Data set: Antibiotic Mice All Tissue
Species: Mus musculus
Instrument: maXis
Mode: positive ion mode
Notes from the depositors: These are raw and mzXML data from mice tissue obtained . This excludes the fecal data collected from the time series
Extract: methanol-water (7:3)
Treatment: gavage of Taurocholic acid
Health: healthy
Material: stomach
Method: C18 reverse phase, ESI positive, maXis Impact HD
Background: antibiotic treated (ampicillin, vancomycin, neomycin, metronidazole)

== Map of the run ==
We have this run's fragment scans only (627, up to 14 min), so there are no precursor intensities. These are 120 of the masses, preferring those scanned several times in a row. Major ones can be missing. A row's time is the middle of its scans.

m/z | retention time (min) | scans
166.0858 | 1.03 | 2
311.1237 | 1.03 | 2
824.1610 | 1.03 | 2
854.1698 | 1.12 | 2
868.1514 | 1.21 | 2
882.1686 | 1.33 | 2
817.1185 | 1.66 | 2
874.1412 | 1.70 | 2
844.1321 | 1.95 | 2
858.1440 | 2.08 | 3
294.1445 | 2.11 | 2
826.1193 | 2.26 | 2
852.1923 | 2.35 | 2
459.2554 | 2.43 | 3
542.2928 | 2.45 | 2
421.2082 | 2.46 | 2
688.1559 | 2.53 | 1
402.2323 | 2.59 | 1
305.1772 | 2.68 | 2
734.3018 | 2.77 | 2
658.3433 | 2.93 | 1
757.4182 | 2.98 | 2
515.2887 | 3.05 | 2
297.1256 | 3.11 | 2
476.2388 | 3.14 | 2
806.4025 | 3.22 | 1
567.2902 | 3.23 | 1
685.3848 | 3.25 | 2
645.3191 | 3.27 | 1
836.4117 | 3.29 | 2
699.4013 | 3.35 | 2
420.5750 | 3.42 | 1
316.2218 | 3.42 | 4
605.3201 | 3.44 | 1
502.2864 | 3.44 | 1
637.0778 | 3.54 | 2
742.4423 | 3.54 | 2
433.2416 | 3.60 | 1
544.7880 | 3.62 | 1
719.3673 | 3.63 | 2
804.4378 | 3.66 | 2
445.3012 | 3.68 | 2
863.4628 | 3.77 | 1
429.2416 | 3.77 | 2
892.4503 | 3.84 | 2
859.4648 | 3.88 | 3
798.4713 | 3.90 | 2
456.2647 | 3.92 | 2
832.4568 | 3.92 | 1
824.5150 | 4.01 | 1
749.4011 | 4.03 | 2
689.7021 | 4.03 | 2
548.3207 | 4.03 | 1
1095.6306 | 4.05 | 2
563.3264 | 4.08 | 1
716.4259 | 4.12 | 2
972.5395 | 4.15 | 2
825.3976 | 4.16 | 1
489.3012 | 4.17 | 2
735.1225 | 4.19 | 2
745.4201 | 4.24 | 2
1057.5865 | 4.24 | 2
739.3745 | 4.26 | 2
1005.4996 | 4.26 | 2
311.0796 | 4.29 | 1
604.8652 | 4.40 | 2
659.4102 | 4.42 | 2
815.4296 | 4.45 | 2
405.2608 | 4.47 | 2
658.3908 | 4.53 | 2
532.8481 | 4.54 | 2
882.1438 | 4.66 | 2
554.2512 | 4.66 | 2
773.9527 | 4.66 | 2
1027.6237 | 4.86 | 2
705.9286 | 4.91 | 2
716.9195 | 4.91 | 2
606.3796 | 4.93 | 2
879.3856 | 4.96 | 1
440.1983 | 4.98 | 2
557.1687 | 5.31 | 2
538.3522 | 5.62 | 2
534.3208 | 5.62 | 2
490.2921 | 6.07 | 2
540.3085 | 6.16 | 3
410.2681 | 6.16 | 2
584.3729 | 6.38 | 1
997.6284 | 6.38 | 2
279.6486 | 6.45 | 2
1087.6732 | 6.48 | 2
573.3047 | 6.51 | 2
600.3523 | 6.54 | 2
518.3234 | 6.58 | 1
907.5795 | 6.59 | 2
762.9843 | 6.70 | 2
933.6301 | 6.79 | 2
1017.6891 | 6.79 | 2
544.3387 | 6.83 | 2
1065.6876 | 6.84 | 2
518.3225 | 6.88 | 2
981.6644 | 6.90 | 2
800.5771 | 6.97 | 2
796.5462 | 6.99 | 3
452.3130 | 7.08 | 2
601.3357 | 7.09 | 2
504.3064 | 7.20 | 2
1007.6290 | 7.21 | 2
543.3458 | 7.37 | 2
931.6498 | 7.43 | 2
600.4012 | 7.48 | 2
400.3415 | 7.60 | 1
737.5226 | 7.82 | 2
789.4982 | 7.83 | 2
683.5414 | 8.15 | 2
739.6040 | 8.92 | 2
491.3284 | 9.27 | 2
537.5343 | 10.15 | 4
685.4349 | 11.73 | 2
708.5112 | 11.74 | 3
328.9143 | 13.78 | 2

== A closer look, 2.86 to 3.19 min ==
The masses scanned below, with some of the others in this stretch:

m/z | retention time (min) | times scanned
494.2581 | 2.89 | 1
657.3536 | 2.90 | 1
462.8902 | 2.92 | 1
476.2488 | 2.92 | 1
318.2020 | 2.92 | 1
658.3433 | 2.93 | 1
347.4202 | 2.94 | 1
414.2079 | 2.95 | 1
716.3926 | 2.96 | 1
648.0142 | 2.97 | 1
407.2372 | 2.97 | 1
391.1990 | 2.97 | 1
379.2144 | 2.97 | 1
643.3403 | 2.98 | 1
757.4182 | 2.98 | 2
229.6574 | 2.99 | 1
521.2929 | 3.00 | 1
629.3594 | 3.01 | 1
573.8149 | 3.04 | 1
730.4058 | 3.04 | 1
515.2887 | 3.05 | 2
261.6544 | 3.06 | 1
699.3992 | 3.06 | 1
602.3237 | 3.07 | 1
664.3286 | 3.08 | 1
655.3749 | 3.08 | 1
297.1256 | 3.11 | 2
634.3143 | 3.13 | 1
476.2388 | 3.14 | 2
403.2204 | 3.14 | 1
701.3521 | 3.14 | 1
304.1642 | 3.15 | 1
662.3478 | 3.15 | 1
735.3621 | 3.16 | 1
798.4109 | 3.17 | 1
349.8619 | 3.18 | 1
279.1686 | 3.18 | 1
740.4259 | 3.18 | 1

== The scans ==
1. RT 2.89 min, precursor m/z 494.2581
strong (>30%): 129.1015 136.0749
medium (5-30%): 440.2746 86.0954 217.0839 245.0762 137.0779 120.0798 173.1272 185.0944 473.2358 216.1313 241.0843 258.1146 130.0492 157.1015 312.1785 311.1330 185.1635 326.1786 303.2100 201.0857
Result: Low-mass fragments fit 157.1015 C12H13+, 130.0492 C5H8NO3+, 86.0954 C5H12N+. Commonly read as 86.0954 (leucine or isoleucine immonium), though other structures fit. No confident formula. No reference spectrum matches.

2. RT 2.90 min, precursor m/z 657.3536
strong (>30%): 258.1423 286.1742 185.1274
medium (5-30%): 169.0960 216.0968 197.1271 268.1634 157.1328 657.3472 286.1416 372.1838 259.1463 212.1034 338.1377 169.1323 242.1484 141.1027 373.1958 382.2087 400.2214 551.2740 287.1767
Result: Likely formula C28H48N8O10 ([M+H]+, ion C28H49N8O10+). A better scan would help confirm this.
Peak assignments: 400.2214: C22H30N3O4+ | 242.1484: C11H20N3O3+ | 216.0968: C8H14N3O4+ | 212.1034: C9H14N3O3+ | 197.1271: C10H17N2O2+ | 185.1274: C9H17N2O2+ | 169.1323: C9H17N2O+ | 169.0960: C8H13N2O2+ | 157.1328: C8H17N2O+ | 141.1027: C7H13N2O+

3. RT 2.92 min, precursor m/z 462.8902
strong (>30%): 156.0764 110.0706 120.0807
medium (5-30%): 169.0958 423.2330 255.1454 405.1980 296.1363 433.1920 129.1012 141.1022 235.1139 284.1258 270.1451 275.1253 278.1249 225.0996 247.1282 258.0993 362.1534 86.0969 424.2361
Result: Low-mass fragments fit 120.0807 C8H10N+, 86.0969 C5H12N+. Commonly read as 120.0807 (phenylalanine immonium), though other structures fit. No confident formula. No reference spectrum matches.

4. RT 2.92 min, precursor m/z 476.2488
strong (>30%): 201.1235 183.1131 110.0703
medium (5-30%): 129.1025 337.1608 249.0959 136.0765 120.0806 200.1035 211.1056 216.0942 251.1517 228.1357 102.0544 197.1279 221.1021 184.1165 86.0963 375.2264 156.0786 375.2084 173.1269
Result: Low-mass fragments fit 136.0765 C8H10NO+, 120.0806 C8H10N+, 102.0544 C4H8NO2+, 86.0963 C5H12N+. Commonly read as 136.0765 (tyrosine immonium), though other structures fit. No confident formula. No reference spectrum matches.

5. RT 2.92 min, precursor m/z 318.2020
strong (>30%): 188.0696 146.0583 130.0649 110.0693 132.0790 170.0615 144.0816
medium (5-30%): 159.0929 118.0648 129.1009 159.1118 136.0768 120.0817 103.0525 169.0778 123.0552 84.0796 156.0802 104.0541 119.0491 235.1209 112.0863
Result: Likely formula C14H27N3O5 ([M+H]+, ion C14H28N3O5+). A better scan would help confirm this.
Peak assignments: 159.1118: C7H15N2O2+ | 156.0802: C11H10N+ | 144.0816: C10H10N+ | 130.0649: C9H8N+ | 123.0552: C6H7N2O+ | 120.0817: C8H10N+ | 119.0491: C8H7O+ | 118.0648: C8H8N+ | 112.0863: C5H10N3+ | 84.0796: C5H10N+

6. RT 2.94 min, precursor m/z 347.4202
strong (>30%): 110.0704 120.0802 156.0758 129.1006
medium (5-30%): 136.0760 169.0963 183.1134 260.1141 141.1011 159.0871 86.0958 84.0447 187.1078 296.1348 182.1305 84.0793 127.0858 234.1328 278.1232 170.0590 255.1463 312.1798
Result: Low-mass fragments fit 136.0760 C8H10NO+, 120.0802 C8H10N+, 86.0958 C5H12N+, 84.0447 C4H6NO+. Commonly read as 136.0760 (tyrosine immonium), 120.0802 (phenylalanine immonium), 86.0958 (leucine or isoleucine immonium), though other structures fit. No confident formula. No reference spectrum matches.

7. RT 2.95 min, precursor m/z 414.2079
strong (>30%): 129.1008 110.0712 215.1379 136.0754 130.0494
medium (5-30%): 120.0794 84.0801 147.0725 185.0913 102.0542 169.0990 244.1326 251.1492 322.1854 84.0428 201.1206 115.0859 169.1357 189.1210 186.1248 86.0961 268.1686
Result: Low-mass fragments fit 130.0494 C5H8NO3+, 115.0859 C5H11N2O+, 102.0542 C4H8NO2+, 86.0961 C5H12N+, 84.0801 C5H10N+. Commonly read as 84.0801 (lysine or pipecolate immonium), though other structures fit. No confident formula. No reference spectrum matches.

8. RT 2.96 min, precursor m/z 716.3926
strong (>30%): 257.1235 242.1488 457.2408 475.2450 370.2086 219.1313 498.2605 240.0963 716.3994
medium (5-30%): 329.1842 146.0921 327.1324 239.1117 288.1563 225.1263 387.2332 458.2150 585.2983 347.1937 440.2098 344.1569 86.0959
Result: Low-mass fragments fit 86.0959 C5H12N+. No confident formula. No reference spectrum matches.

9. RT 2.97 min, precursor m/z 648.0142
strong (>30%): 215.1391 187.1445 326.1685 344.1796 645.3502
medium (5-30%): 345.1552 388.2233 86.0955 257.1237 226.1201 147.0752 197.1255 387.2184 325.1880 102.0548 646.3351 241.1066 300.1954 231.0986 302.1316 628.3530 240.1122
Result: Low-mass fragments fit 147.0752 C5H11N2O3+, 102.0548 C4H8NO2+, 86.0955 C5H12N+. Commonly read as 86.0955 (leucine or isoleucine immonium), though other structures fit. No confident formula. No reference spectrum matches.

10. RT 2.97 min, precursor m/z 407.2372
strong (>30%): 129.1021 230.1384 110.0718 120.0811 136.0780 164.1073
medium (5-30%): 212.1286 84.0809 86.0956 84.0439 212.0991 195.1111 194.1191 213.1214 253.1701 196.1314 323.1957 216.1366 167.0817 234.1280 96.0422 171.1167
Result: Low-mass fragments fit 171.1167 C13H15+, 164.1073 C10H14NO+, 120.0811 C8H10N+, 86.0956 C5H12N+, 84.0809 C5H10N+, 84.0439 C4H6NO+. Commonly read as 120.0811 (phenylalanine immonium), 86.0956 (leucine or isoleucine immonium), 84.0809 (lysine or pipecolate immonium), though other structures fit. Tentative formulas, best first: C18H35N2O8+, score 0.18. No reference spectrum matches.

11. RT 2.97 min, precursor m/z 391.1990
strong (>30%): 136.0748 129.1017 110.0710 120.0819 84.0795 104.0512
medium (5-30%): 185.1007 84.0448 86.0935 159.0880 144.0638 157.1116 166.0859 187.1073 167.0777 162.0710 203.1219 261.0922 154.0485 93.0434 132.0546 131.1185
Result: Low-mass fragments fit 131.1185 C6H15N2O+, 84.0795 C5H10N+, 84.0448 C4H6NO+. Commonly read as 84.0795 (lysine or pipecolate immonium), 84.0448 (glutamate or glutamine fragment), though other structures fit. No confident formula. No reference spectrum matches.

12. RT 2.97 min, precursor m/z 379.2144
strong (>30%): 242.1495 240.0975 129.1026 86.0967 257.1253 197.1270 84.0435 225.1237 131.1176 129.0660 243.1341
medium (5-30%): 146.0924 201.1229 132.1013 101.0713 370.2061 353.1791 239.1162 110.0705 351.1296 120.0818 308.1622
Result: Low-mass fragments fit 101.0713 C4H9N2O+, 86.0967 C5H12N+. Commonly read as 86.0967 (leucine or isoleucine immonium), though other structures fit. No confident formula. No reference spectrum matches.

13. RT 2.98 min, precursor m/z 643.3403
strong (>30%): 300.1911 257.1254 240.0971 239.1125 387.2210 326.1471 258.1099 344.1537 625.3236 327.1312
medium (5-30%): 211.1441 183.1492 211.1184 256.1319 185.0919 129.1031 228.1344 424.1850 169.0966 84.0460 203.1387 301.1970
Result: No confident formula. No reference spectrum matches.

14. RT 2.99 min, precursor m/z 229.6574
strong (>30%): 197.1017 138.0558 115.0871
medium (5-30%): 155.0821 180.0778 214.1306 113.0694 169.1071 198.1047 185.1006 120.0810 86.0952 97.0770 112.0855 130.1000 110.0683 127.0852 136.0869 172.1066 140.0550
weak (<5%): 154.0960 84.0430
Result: No confident formula. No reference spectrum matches.

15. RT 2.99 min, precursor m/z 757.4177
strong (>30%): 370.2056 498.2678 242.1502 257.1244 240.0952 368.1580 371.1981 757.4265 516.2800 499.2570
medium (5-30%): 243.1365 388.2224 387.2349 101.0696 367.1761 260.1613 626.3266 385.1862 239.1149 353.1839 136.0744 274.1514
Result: Low-mass fragments fit 101.0696 C4H9N2O+. No confident formula. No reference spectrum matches.

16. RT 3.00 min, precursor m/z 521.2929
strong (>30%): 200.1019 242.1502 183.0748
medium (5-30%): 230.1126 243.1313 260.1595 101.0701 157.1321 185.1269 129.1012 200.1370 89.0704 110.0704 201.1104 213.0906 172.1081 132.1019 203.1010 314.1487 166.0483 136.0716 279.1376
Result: Low-mass fragments fit 101.0701 C4H9N2O+, 89.0704 C3H9N2O+. No confident formula. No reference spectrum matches.

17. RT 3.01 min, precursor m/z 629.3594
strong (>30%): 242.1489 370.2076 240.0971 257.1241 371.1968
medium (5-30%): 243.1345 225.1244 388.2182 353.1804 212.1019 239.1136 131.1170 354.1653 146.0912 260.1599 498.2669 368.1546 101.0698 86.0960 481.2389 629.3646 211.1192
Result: Likely formula C27H48N8O9 ([M+H]+, ion C27H49N8O9+). Likely class: Polypeptides.
Peak assignments: 629.3646: C27H49N8O9+ (precursor) | 388.2182: C16H30N5O6+ | 371.1968: C10H27N8O7+ | 368.1546: C15H22N5O6+ | 354.1653: C16H24N3O6+ | 242.1489: C11H20N3O3+ | 225.1244: C11H17N2O3+ | 212.1019: C9H14N3O3+ | 211.1192: C9H15N4O2+ | 146.0912: C5H12N3O2+ | 131.1170: C6H15N2O+ | 101.0698: C4H9N2O+ | 86.0960: C5H12N+

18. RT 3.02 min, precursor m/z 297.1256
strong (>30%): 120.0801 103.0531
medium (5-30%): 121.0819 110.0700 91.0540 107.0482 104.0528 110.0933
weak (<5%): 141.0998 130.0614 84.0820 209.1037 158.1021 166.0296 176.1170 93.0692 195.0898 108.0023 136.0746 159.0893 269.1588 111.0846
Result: Likely formula C14H20N2O3S ([M+H]+, ion C14H21N2O3S+). Likely class: Carboxylic acids and derivatives.
Peak assignments: 120.0801: C8H10N+ | 107.0482: C7H7O+ | 104.0528: C4H10NS+ | 103.0531: C8H7+ | 91.0540: C7H7+
Ranked candidates for C14H20N2O3S [M+H]+: H-Phe-Met-OH, CSCCC(NC(=O)C(N)Cc1ccccc1)C(=O)O (0.10) | H-Met-Phe-OH, CSCCC(N)C(=O)NC(Cc1ccccc1)C(=O)O (0.05) | other (0.85)

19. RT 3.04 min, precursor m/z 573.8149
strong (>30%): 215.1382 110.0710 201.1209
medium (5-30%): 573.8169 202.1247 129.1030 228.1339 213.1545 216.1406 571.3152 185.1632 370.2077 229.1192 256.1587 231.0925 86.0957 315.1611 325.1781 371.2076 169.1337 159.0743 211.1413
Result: Low-mass fragments fit 86.0957 C5H12N+. No confident formula. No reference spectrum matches.

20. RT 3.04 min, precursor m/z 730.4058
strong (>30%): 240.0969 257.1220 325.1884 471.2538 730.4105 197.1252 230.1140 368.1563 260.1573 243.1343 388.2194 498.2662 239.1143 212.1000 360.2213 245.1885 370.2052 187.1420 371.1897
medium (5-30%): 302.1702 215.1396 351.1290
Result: No confident formula. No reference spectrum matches.

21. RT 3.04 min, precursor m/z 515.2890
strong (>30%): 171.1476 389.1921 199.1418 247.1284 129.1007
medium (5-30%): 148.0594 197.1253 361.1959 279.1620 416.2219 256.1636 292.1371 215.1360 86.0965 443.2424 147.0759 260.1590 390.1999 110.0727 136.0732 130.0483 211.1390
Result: Low-mass fragments fit 86.0965 C5H12N+. Commonly read as 86.0965 (leucine or isoleucine immonium), though other structures fit. No confident formula. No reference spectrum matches.

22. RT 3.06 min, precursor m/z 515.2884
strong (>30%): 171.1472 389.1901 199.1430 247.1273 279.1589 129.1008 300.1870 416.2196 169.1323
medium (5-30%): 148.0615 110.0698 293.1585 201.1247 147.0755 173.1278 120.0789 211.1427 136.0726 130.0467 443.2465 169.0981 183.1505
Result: Low-mass fragments fit 147.0755 C5H11N2O3+. No confident formula. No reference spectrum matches.

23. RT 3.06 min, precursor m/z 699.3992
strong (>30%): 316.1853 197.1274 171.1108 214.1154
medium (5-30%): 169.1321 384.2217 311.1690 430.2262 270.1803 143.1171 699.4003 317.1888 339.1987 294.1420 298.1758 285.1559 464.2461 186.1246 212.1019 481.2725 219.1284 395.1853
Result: Likely formula C31H54N8O10 ([M+H]+, ion C31H55N8O10+).
Peak assignments: 699.4003: C31H55N8O10+ (precursor) | 270.1803: C13H24N3O3+ | 212.1019: C9H14N3O3+ | 197.1274: C10H17N2O2+ | 143.1171: C7H15N2O+

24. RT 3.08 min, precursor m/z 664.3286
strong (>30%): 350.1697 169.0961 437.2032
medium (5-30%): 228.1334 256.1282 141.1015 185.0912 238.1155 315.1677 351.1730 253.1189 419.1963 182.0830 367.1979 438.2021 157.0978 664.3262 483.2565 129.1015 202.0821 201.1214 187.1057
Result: Likely formula C30H45N7O10 ([M+H]+, ion C30H46N7O10+). Likely class: Polypeptides.
Peak assignments: 664.3262: C30H46N7O10+ (precursor) | 228.1334: C10H18N3O3+ | 185.0912: C8H13N2O3+ | 169.0961: C8H13N2O2+ | 157.0978: C7H13N2O2+ | 141.1015: C7H13N2O+

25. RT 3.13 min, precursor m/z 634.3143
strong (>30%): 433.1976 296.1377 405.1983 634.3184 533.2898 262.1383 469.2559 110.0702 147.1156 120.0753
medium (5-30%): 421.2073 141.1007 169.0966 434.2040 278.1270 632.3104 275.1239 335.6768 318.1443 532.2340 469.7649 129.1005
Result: Ion formula probably C29H44N7O9+. A better scan would help confirm this.
Peak assignments: 634.3184: C29H44N7O9+ (precursor) | 434.2040: C20H28N5O6+ | 421.2073: C20H29N4O6+ | 296.1377: C17H18N3O2+ | 278.1270: C17H16N3O+ | 262.1383: C10H20N3O5+ | 169.0966: C8H13N2O2+ | 147.1156: C11H15+ | 110.0702: C5H8N3+

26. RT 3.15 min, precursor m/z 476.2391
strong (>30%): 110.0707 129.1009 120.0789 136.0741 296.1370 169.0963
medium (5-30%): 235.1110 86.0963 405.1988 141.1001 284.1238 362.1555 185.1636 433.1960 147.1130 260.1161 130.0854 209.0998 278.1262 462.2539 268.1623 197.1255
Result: Low-mass fragments fit 86.0963 C5H12N+. Commonly read as 86.0963 (leucine or isoleucine immonium), though other structures fit. Tentative formulas, best first: C24H34N3O7+, score 0.14. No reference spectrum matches.

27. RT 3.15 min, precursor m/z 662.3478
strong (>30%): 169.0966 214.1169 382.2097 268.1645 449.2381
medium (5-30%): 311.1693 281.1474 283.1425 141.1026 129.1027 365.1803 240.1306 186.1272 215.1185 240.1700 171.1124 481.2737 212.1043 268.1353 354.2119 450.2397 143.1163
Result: Low-mass fragments fit 141.1026 C7H13N2O+. No confident formula. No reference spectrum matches.

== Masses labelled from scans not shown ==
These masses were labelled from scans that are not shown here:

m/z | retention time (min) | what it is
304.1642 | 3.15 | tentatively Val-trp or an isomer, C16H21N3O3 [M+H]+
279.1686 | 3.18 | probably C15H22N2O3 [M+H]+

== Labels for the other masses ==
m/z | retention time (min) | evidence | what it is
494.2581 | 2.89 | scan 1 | not assigned
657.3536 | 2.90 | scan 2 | probably C28H48N8O10 [M+H]+
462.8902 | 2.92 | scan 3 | not assigned
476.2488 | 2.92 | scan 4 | not assigned
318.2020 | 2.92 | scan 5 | probably C14H27N3O5 [M+H]+
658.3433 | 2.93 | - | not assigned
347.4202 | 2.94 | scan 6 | not assigned
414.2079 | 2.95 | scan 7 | not assigned
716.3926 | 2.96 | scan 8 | not assigned
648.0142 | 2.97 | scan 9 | not assigned
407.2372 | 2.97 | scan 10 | not assigned
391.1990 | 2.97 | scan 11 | not assigned
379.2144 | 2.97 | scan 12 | not assigned
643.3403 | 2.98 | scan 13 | not assigned
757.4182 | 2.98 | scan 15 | not assigned
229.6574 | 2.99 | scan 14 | not assigned
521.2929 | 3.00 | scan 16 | not assigned
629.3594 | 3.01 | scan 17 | probably C27H48N8O9 [M+H]+
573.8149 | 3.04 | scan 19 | not assigned
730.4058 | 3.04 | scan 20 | not assigned
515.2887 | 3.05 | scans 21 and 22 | not assigned
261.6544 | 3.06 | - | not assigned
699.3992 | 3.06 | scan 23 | probably C31H54N8O10 [M+H]+
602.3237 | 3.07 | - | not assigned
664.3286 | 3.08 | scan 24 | probably C30H45N7O10 [M+H]+
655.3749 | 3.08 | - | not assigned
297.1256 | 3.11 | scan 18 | probably C14H20N2O3S [M+H]+
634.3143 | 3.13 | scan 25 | tentatively C29H44N7O9+
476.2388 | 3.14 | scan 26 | not assigned
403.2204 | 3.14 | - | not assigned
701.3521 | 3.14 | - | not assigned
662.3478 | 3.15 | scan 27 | not assigned
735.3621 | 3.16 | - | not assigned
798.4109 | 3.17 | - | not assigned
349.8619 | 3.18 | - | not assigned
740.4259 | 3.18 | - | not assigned